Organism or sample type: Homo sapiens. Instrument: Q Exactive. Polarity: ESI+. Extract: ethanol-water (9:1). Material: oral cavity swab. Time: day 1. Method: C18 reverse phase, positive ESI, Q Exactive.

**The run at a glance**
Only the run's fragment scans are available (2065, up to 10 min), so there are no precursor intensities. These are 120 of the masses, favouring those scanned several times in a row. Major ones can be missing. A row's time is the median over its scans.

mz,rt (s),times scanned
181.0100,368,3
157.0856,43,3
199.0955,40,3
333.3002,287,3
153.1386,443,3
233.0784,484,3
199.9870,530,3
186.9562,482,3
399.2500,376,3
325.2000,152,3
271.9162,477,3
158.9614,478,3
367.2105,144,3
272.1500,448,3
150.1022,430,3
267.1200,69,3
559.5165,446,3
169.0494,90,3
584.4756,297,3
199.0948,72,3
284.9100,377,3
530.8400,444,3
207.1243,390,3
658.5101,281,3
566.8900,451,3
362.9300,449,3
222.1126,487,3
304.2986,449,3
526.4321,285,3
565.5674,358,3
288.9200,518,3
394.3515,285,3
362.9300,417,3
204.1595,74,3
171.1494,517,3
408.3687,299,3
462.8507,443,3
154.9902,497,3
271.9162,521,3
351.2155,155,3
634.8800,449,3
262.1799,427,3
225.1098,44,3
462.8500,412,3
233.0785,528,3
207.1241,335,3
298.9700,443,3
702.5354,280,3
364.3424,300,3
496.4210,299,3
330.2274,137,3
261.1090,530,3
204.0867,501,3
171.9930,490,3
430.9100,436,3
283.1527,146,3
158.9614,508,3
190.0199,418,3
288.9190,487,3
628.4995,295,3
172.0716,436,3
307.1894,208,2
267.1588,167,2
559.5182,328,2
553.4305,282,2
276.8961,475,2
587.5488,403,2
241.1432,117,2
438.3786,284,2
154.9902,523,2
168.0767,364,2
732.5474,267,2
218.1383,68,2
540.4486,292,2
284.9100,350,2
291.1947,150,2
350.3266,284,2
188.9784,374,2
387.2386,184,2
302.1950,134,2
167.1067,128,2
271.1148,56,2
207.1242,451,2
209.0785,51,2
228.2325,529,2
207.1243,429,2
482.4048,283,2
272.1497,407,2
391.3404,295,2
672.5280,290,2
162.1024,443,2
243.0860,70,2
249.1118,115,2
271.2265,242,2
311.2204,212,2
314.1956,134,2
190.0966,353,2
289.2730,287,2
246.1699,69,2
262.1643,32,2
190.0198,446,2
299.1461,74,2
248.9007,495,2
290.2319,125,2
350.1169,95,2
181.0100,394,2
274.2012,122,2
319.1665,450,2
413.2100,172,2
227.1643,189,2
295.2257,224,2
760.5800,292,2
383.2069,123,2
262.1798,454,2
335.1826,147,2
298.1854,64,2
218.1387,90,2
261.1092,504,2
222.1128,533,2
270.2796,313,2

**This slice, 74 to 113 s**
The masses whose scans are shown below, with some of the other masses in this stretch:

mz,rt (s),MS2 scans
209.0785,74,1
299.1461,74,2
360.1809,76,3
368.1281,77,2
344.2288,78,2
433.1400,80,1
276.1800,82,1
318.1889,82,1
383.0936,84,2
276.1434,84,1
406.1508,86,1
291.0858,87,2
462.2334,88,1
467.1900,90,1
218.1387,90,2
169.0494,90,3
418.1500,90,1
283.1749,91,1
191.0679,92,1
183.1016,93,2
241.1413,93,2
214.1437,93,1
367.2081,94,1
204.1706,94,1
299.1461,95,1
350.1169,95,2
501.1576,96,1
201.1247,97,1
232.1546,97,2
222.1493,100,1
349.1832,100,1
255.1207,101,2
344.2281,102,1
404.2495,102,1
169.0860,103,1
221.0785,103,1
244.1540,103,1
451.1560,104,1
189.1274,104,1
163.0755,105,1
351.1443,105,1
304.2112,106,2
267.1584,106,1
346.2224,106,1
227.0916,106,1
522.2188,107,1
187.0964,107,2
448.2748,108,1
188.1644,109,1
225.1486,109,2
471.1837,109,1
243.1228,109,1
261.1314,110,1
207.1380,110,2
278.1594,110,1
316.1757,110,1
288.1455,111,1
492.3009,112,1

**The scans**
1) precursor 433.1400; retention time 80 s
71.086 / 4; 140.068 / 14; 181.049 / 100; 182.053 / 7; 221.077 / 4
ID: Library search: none. Formula candidates: C15H26N2NaO11+, score 0.13.

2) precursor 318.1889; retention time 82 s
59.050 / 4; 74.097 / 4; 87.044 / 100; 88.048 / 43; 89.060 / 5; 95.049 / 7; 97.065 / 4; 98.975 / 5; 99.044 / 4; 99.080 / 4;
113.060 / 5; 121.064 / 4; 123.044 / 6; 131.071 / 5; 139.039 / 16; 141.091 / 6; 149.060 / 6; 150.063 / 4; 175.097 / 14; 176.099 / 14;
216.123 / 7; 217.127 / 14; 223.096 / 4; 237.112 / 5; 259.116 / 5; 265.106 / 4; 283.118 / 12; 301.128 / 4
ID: Best ion formula, uncertain: C13H29NNaO6+. This ion alone may not settle the call. Estimated probability 0.89.
Fragment ions: m/z 259.116 C10H20NaO6+; m/z 216.123 C10H18NO4+; m/z 175.097 C8H15O4+; m/z 149.060 C9H9O2+; m/z 141.091 C8H13O2+; m/z 139.039 C7H7O3+; m/z 131.071 C6H11O3+; m/z 123.044 C7H7O2+; m/z 113.060 C6H9O2+; m/z 99.080 C6H11O+; m/z 99.044 C5H7O2+; m/z 95.049 C6H7O+; m/z 89.060 C4H9O2+; m/z 87.044 C4H7O2+; m/z 74.097 C4H12N+

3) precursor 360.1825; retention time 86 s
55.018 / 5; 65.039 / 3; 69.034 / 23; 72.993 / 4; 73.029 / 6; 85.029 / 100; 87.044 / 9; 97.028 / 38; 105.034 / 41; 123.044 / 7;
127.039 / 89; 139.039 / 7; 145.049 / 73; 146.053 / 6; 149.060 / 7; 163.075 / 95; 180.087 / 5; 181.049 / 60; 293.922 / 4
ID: [M+NH4]+ of C20H22O5; a weak lead is Di(propylene glycol) dibenzoate, CC(COCC(C)OC(=O)c1ccccc1)OC(=O)c1ccccc1 or something close to it. This scan alone may not settle the call. Estimated probability 0.55.
Chance of each structure for C20H22O5 [M+NH4]+: Di(propylene glycol) dibenzoate, CC(COCC(C)OC(=O)c1ccccc1)OC(=O)c1ccccc1, p=0.26; 2-(2-benzoyloxypropoxy)propyl benzoate, CC(COC(=O)c1ccccc1)OCC(C)OC(=O)c1ccccc1, p=0.13; 2-(1-benzoyloxypropan-2-yloxy)propyl benzoate, CC(COC(=O)c1ccccc1)OC(C)COC(=O)c1ccccc1, p=0.07; 3-(3-benzoyloxypropoxy)propyl benzoate, O=C(OCCCOCCCOC(=O)c1ccccc1)c1ccccc1, p=0.04; other, p=0.50
Fragment ions: m/z 181.049 C9H9O4+; m/z 180.087 C6H14NO5+; m/z 163.075 C10H11O2+; m/z 149.060 C9H9O2+; m/z 145.049 C6H9O4+; m/z 139.039 C7H7O3+; m/z 127.039 C6H7O3+; m/z 123.044 C7H7O2+; m/z 105.034 C7H5O+; m/z 97.028 C5H5O2+; m/z 87.044 C4H7O2+; m/z 85.029 C4H5O2+; m/z 73.029 C3H5O2+; m/z 72.993 C2HO3+; m/z 69.034 C4H5O+; m/z 55.018 C3H3O+

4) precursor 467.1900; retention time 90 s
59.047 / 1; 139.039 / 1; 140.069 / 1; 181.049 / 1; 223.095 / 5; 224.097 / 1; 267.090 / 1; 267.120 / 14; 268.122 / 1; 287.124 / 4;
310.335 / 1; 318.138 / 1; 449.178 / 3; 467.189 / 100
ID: Best ion formula, uncertain: C21H32NaO10+. Estimated probability 0.73.
Fragment ions: m/z 467.189 precursor; m/z 449.178 C21H30NaO9+; m/z 287.124 C15H20NaO4+; m/z 267.120 C12H20NaO5+; m/z 223.095 C10H16NaO4+; m/z 181.049 C9H9O4+; m/z 139.039 C7H7O3+

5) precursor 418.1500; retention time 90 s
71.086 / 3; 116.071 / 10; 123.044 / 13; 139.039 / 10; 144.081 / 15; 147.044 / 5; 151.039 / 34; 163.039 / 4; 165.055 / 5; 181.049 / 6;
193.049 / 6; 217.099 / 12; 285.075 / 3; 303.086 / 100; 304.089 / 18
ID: C21H24NO8+; most likely C21H23NO8 as [M+H]+. No structure assigned. Estimated probability 0.83.
Chance of each structure for C21H23NO8 [M+H]+: O=C(O)C1CCCN1Cc1c(O)cc(O)c2c1OC(c1ccc(O)c(O)c1)C(O)C2 (in silico), p=0.16; other, p=0.84
Fragment ions: m/z 303.086 C16H15O6+; m/z 193.049 C10H9O4+; m/z 181.049 C9H9O4+; m/z 165.055 C9H9O3+; m/z 163.039 C9H7O3+; m/z 151.039 C8H7O3+; m/z 147.044 C9H7O2+; m/z 144.081 C10H10N+; m/z 139.039 C7H7O3+; m/z 123.044 C7H7O2+; m/z 116.071 C5H10NO2+

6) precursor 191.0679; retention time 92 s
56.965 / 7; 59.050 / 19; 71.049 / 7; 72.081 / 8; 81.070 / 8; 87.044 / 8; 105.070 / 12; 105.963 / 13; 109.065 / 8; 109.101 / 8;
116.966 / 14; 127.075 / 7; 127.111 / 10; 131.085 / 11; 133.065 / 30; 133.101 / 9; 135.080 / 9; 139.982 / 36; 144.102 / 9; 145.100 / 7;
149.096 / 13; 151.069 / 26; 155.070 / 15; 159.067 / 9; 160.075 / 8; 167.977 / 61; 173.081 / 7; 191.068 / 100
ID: Best ion formula, uncertain: C9H12NaO3+. This ion alone may not settle the call.

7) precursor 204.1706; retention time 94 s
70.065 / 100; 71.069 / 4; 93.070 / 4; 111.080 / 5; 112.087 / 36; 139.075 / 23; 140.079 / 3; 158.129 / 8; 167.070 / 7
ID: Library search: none. Formula candidates: C9H22N3O2+, score 0.32. Fragments with one fitting formula: 70.065 C4H8N+. Often a marker: 70.065 (proline immonium); isomers are possible.

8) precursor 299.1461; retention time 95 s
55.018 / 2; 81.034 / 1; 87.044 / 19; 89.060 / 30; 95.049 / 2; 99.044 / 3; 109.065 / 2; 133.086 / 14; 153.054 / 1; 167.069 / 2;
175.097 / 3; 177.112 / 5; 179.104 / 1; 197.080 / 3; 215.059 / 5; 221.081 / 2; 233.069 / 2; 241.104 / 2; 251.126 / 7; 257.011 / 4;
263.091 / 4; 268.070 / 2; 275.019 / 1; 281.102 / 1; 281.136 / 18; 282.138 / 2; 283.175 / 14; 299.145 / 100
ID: C13H24NaO6+; most likely C13H24O6 as [M+Na]+. No structure assigned. Estimated probability 0.92.
Fragment ions: m/z 299.145 precursor; m/z 281.136 C13H22NaO5+; m/z 251.126 C12H20NaO4+; m/z 241.104 C10H18NaO5+; m/z 197.080 C10H13O4+; m/z 179.104 C9H16NaO2+; m/z 177.112 C8H17O4+; m/z 175.097 C8H15O4+; m/z 167.069 C7H12NaO3+; m/z 153.054 C8H9O3+; m/z 133.086 C6H13O3+; m/z 109.065 C7H9O+; m/z 99.044 C5H7O2+; m/z 95.049 C6H7O+; m/z 89.060 C4H9O2+; m/z 87.044 C4H7O2+; m/z 81.034 C5H5O+; m/z 55.018 C3H3O+

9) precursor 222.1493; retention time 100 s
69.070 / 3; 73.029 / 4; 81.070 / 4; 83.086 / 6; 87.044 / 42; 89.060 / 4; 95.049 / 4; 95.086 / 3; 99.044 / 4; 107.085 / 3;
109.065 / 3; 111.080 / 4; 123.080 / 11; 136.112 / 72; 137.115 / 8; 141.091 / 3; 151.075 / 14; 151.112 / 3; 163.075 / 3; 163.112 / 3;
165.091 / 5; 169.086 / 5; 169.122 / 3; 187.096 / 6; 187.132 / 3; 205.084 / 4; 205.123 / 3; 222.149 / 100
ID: Composition C13H20NO2+; not identified further. Estimated probability 1.00.
Fragment ions: m/z 222.149 precursor; m/z 205.123 C13H17O2+; m/z 165.091 C10H13O2+; m/z 163.112 C11H15O+; m/z 151.075 C9H11O2+; m/z 141.091 C8H13O2+; m/z 136.112 C9H14N+; m/z 123.080 C8H11O+; m/z 111.080 C7H11O+; m/z 109.065 C7H9O+; m/z 99.044 C5H7O2+; m/z 95.086 C7H11+; m/z 95.049 C6H7O+; m/z 87.044 C4H7O2+; m/z 83.086 C6H11+; m/z 81.070 C6H9+; m/z 73.029 C3H5O2+

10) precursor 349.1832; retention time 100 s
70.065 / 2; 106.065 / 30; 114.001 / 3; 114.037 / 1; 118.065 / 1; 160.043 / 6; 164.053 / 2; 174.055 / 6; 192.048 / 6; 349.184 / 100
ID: Composition C14H30NaO8+; not identified further. This ion alone may not settle the call.

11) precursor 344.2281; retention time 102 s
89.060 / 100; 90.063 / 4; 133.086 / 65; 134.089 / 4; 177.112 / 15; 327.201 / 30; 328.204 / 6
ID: heptaethylene glycol, OCCOCCOCCOCCOCCOCCOCCO; C14H30O8, [M+NH4]+. No standard was run. Estimated probability 0.96.
Chance of each structure for C14H30O8 [M+NH4]+: heptaethylene glycol, OCCOCCOCCOCCOCCOCCOCCO, p=0.96; other, p=0.04
Fragment ions: m/z 327.201 C14H31O8+; m/z 177.112 C8H17O4+ from *CCOCCOCCOCCO; m/z 133.086 C6H13O3+ from *CCOCCOCCO; m/z 89.060 C4H9O2+ from *CCOCCO

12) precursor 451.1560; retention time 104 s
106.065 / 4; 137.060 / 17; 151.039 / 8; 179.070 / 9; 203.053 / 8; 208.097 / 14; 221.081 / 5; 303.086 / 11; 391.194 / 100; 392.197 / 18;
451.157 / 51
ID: C20H28NaO10+; most likely C20H28O10 as [M+Na]+. No structure assigned. Some main peaks are unassigned, so the spectrum may be mixed.

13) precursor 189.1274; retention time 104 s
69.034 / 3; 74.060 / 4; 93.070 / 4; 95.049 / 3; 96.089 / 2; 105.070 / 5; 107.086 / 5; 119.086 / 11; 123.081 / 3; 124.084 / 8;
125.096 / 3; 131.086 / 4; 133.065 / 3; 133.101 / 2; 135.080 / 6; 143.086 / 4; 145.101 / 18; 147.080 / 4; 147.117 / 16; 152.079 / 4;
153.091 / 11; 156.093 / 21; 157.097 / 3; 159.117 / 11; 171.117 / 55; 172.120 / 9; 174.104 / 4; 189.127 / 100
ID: Composition C13H17O+; not identified further. Estimated probability 0.99.
Fragment ions: m/z 189.127 precursor; m/z 171.117 C13H15+; m/z 159.117 C12H15+; m/z 156.093 C12H12+•; m/z 147.117 C11H15+; m/z 147.080 C10H11O+; m/z 145.101 C11H13+; m/z 143.086 C11H11+; m/z 135.080 C9H11O+; m/z 133.101 C10H13+; m/z 133.065 C9H9O+; m/z 131.086 C10H11+; m/z 125.096 C8H13O+; m/z 123.081 C8H11O+; m/z 119.086 C9H11+; m/z 107.086 C8H11+; m/z 105.070 C8H9+; m/z 95.049 C6H7O+; m/z 93.070 C7H9+; m/z 69.034 C4H5O+

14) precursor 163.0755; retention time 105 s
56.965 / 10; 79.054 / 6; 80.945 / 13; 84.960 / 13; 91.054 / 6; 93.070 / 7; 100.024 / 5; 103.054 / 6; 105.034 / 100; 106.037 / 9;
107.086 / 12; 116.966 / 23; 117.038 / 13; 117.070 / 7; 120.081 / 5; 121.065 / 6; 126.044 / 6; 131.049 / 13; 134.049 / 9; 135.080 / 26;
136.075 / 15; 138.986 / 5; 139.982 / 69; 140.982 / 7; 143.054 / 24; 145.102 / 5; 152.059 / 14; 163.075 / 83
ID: C10H11O2+; most likely C10H10O2 as [M+H]+. No structure assigned.

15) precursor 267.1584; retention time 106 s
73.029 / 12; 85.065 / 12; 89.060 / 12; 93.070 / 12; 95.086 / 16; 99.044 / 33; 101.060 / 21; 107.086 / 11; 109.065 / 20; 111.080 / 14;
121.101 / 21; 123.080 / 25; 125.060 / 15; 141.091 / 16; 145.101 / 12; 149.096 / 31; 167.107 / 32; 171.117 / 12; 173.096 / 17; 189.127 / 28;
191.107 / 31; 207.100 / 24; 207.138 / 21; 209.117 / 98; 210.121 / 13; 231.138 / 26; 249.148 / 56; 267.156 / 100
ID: Composition C15H23O4+; not identified further. Estimated probability 1.00.
Fragment ions: m/z 267.156 precursor; m/z 249.148 C15H21O3+; m/z 231.138 C15H19O2+; m/z 209.117 C12H17O3+; m/z 207.138 C13H19O2+; m/z 191.107 C12H15O2+; m/z 189.127 C13H17O+; m/z 173.096 C12H13O+; m/z 171.117 C13H15+; m/z 167.107 C10H15O2+; m/z 149.096 C10H13O+; m/z 145.101 C11H13+; m/z 141.091 C8H13O2+; m/z 125.060 C7H9O2+; m/z 123.080 C8H11O+; m/z 121.101 C9H13+; m/z 111.080 C7H11O+; m/z 109.065 C7H9O+; m/z 107.086 C8H11+; m/z 101.060 C5H9O2+; m/z 99.044 C5H7O2+; m/z 95.086 C7H11+; m/z 93.070 C7H9+; m/z 85.065 C5H9O+; m/z 73.029 C3H5O2+

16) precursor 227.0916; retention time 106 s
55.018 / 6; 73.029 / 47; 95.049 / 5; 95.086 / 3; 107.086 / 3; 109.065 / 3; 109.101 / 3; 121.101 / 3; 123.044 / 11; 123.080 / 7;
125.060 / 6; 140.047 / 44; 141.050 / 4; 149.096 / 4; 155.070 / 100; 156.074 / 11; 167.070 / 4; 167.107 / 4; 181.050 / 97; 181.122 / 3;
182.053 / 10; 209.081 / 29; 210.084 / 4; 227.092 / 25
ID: Composition C11H15O5+; not identified further. Estimated probability 1.00. Class: Organooxygen compounds.
Fragment ions: m/z 227.092 precursor; m/z 209.081 C11H13O4+; m/z 181.050 C9H9O4+; m/z 155.070 C8H11O3+; m/z 140.047 C7H8O3+•; m/z 125.060 C7H9O2+; m/z 123.080 C8H11O+; m/z 123.044 C7H7O2+; m/z 95.049 C6H7O+; m/z 73.029 C3H5O2+; m/z 55.018 C3H3O+

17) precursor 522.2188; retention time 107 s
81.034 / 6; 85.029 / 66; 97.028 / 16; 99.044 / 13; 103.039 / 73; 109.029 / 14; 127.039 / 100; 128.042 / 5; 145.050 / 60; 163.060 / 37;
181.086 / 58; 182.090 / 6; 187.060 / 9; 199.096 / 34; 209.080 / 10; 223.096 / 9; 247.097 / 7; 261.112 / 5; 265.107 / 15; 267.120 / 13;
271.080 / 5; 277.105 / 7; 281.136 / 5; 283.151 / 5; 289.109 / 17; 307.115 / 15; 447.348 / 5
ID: C22H36NO13+; most likely C22H32O13 as [M+NH4]+. No structure assigned. Estimated probability 0.99.
Fragment ions: m/z 277.105 C15H17O5+; m/z 271.080 C12H15O7+; m/z 265.107 C14H17O5+; m/z 261.112 C15H17O4+; m/z 247.097 C14H15O4+; m/z 223.096 C12H15O4+; m/z 209.080 C11H13O4+; m/z 199.096 C10H15O4+; m/z 187.060 C8H11O5+; m/z 181.086 C10H13O3+; m/z 163.060 C6H11O5+; m/z 145.050 C6H9O4+; m/z 127.039 C6H7O3+; m/z 109.029 C6H5O2+; m/z 103.039 C4H7O3+; m/z 99.044 C5H7O2+; m/z 97.028 C5H5O2+; m/z 85.029 C4H5O2+; m/z 81.034 C5H5O+

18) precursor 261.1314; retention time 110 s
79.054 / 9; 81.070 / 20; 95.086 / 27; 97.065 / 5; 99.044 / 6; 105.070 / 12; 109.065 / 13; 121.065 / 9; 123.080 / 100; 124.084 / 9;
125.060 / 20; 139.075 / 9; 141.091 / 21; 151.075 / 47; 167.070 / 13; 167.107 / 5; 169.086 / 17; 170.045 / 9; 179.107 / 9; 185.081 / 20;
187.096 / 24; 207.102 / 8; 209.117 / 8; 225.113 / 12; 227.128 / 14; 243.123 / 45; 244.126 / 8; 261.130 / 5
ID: Best ion formula, uncertain: C12H21O6+. This ion alone may not settle the call. Estimated probability 0.63.
Fragment ions: m/z 261.130 precursor; m/z 243.123 C12H19O5+; m/z 225.113 C12H17O4+; m/z 207.102 C12H15O3+; m/z 187.096 C9H15O4+; m/z 185.081 C9H13O4+; m/z 179.107 C11H15O2+; m/z 169.086 C9H13O3+; m/z 167.107 C10H15O2+; m/z 167.070 C9H11O3+; m/z 151.075 C9H11O2+; m/z 141.091 C8H13O2+; m/z 139.075 C8H11O2+; m/z 125.060 C7H9O2+; m/z 123.080 C8H11O+; m/z 121.065 C8H9O+; m/z 109.065 C7H9O+; m/z 105.070 C8H9+; m/z 99.044 C5H7O2+; m/z 97.065 C6H9O+; m/z 95.086 C7H11+; m/z 81.070 C6H9+; m/z 79.054 C6H7+

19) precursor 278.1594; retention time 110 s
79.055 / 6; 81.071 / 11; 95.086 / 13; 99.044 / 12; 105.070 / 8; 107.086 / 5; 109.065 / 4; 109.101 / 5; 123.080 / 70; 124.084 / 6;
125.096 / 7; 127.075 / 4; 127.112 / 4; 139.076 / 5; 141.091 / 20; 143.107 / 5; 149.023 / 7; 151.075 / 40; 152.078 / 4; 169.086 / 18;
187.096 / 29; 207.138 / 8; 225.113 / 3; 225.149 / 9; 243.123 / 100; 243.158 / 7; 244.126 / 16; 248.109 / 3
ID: C12H24NO6+; most likely C12H20O6 as [M+NH4]+. No structure assigned. Estimated probability 0.96.
Fragment ions: m/z 243.123 C12H19O5+; m/z 187.096 C9H15O4+; m/z 169.086 C9H13O3+; m/z 151.075 C9H11O2+; m/z 149.023 C8H5O3+; m/z 143.107 C8H15O2+; m/z 141.091 C8H13O2+; m/z 139.076 C8H11O2+; m/z 125.096 C8H13O+; m/z 123.080 C8H11O+; m/z 109.101 C8H13+; m/z 107.086 C8H11+; m/z 105.070 C8H9+; m/z 99.044 C5H7O2+; m/z 95.086 C7H11+; m/z 81.071 C6H9+; m/z 79.055 C6H7+

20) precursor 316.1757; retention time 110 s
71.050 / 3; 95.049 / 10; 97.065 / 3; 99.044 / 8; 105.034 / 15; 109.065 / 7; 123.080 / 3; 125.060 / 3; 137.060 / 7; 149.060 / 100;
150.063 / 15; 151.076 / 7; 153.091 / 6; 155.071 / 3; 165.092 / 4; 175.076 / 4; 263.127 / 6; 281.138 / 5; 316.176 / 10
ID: C15H26NO6+; most likely C15H22O6 as [M+NH4]+. No structure assigned. Estimated probability 0.98.
Chance of each structure for C15H22O6 [M+NH4]+: 2-[2-[2-(2-hydroxyethoxy)ethoxy]ethoxy]ethyl benzoate, O=C(OCCOCCOCCOCCO)c1ccccc1, p=0.49; other, p=0.51
Fragment ions: m/z 316.176 precursor; m/z 281.138 C15H21O5+; m/z 263.127 C15H19O4+; m/z 165.092 C10H13O2+; m/z 153.091 C9H13O2+; m/z 151.076 C9H11O2+; m/z 149.060 C9H9O2+; m/z 137.060 C8H9O2+; m/z 109.065 C7H9O+; m/z 105.034 C7H5O+; m/z 99.044 C5H7O2+; m/z 95.049 C6H7O+

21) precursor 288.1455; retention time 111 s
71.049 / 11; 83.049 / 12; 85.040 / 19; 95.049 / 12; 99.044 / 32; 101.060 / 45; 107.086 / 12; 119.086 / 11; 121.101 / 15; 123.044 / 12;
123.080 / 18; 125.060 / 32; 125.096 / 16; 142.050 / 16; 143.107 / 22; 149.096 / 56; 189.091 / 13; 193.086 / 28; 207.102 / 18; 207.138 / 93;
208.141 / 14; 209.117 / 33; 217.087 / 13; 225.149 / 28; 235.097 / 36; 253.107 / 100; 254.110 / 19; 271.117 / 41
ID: C13H22NO6+; most likely C13H18O6 as [M+NH4]+. No structure assigned. Estimated probability 0.94.
Chance of each structure for C13H18O6 [M+NH4]+: 3,6,9,12-tetraoxotridecanoic acid, CC(=O)CCC(=O)CCC(=O)CCC(=O)CC(=O)O, p=0.15; CC(=O)C1(C)CC2(CC(C)(C(C)O)OC2=O)C(=O)O1 (in silico), p=0.03; other, p=0.82
Fragment ions: m/z 271.117 C13H19O6+; m/z 253.107 C13H17O5+; m/z 235.097 C13H15O4+; m/z 217.087 C13H13O3+; m/z 209.117 C12H17O3+; m/z 207.102 C12H15O3+; m/z 193.086 C11H13O3+; m/z 189.091 C12H13O2+; m/z 149.096 C10H13O+; m/z 143.107 C8H15O2+; m/z 125.096 C8H13O+; m/z 125.060 C7H9O2+; m/z 123.080 C8H11O+; m/z 123.044 C7H7O2+; m/z 121.101 C9H13+; m/z 119.086 C9H11+; m/z 107.086 C8H11+; m/z 101.060 C5H9O2+; m/z 99.044 C5H7O2+; m/z 95.049 C6H7O+; m/z 83.049 C5H7O+; m/z 71.049 C4H7O+

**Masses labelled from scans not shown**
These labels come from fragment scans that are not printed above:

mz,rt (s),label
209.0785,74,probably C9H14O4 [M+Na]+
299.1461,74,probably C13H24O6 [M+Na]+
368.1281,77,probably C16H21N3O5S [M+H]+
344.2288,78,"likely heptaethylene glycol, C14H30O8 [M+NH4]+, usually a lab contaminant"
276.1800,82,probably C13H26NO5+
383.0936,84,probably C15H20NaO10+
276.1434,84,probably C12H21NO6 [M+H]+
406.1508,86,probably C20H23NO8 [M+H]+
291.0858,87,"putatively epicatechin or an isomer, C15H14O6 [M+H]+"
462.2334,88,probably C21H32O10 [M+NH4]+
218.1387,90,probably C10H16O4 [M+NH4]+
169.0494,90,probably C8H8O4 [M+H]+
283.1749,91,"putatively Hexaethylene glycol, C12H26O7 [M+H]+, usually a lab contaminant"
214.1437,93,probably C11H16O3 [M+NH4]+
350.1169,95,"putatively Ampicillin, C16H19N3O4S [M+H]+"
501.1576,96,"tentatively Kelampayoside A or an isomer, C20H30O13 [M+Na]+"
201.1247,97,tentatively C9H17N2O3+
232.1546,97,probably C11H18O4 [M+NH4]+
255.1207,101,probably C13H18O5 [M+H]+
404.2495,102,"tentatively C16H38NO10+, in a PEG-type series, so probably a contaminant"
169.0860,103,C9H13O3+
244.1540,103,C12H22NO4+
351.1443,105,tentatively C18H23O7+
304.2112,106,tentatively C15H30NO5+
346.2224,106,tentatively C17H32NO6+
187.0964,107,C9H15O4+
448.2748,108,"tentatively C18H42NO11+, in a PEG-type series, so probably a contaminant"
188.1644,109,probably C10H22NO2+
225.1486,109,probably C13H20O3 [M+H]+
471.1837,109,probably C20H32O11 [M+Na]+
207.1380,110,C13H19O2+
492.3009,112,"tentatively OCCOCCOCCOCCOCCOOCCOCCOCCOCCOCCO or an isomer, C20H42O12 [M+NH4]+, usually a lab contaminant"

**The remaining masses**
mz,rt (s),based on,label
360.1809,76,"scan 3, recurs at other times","tentatively Di(propylene glycol) dibenzoate or an isomer, C20H22O5 [M+NH4]+, usually a lab contaminant (perhaps background, or a peak's tail)"
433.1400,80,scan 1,not assigned
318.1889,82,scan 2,tentatively C13H29NNaO6+
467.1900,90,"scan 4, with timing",probably [M+Na]+ of the molecule that gives 462.2334 (C21H32O10)
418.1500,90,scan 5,probably C21H23NO8 [M+H]+
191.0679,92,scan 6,tentatively C9H12NaO3+
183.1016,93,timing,probably [M+H-H2O]+ of the molecule that gives 218.1387 (C10H16O4)
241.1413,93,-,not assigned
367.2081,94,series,"probably a PEG-type polymer or detergent, in a series 44.026 Da apart in neutral mass"
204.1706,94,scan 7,not assigned
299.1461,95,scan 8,probably C13H24O6 [M+Na]+
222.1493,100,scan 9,C13H20NO2+
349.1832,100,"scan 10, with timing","probably [M+Na]+ of the molecule that gives 344.2281 (heptaethylene glycol), usually a lab contaminant"
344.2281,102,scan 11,"heptaethylene glycol, C14H30O8 [M+NH4]+, usually a lab contaminant"
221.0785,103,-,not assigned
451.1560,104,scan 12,probably C20H28O10 [M+Na]+ (the spectrum may be mixed)
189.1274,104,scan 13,C13H17O+
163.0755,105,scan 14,probably C10H10O2 [M+H]+
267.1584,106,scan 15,C15H23O4+
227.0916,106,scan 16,C11H15O5+
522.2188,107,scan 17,probably C22H32O13 [M+NH4]+
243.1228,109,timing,probably [M+H-H2O]+ of the molecule that gives 278.1594 (C12H20O6)
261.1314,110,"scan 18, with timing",probably [M+H]+ of the molecule that gives 278.1594 (C12H20O6)
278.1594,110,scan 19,probably C12H20O6 [M+NH4]+
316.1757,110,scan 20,probably C15H22O6 [M+NH4]+
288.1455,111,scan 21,probably C13H18O6 [M+NH4]+

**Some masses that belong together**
- At 88 s, 2 masses probably come from one molecule, C21H32O10: 462.2334 [M+NH4]+ and 467.1900 [M+Na]+.
- At 90 s, 2 masses probably come from one molecule, C10H16O4: 218.1387 [M+NH4]+ and 183.1016 [M+H-H2O]+.
- At 102 s, 2 masses probably come from one molecule, heptaethylene glycol (C14H30O8), usually a lab contaminant: 344.2281 [M+NH4]+ and 349.1832 [M+Na]+.
- At 110 s, 3 masses probably come from one molecule, C12H20O6: 278.1594 [M+NH4]+, 261.1314 [M+H]+ and 243.1228 [M+H-H2O]+.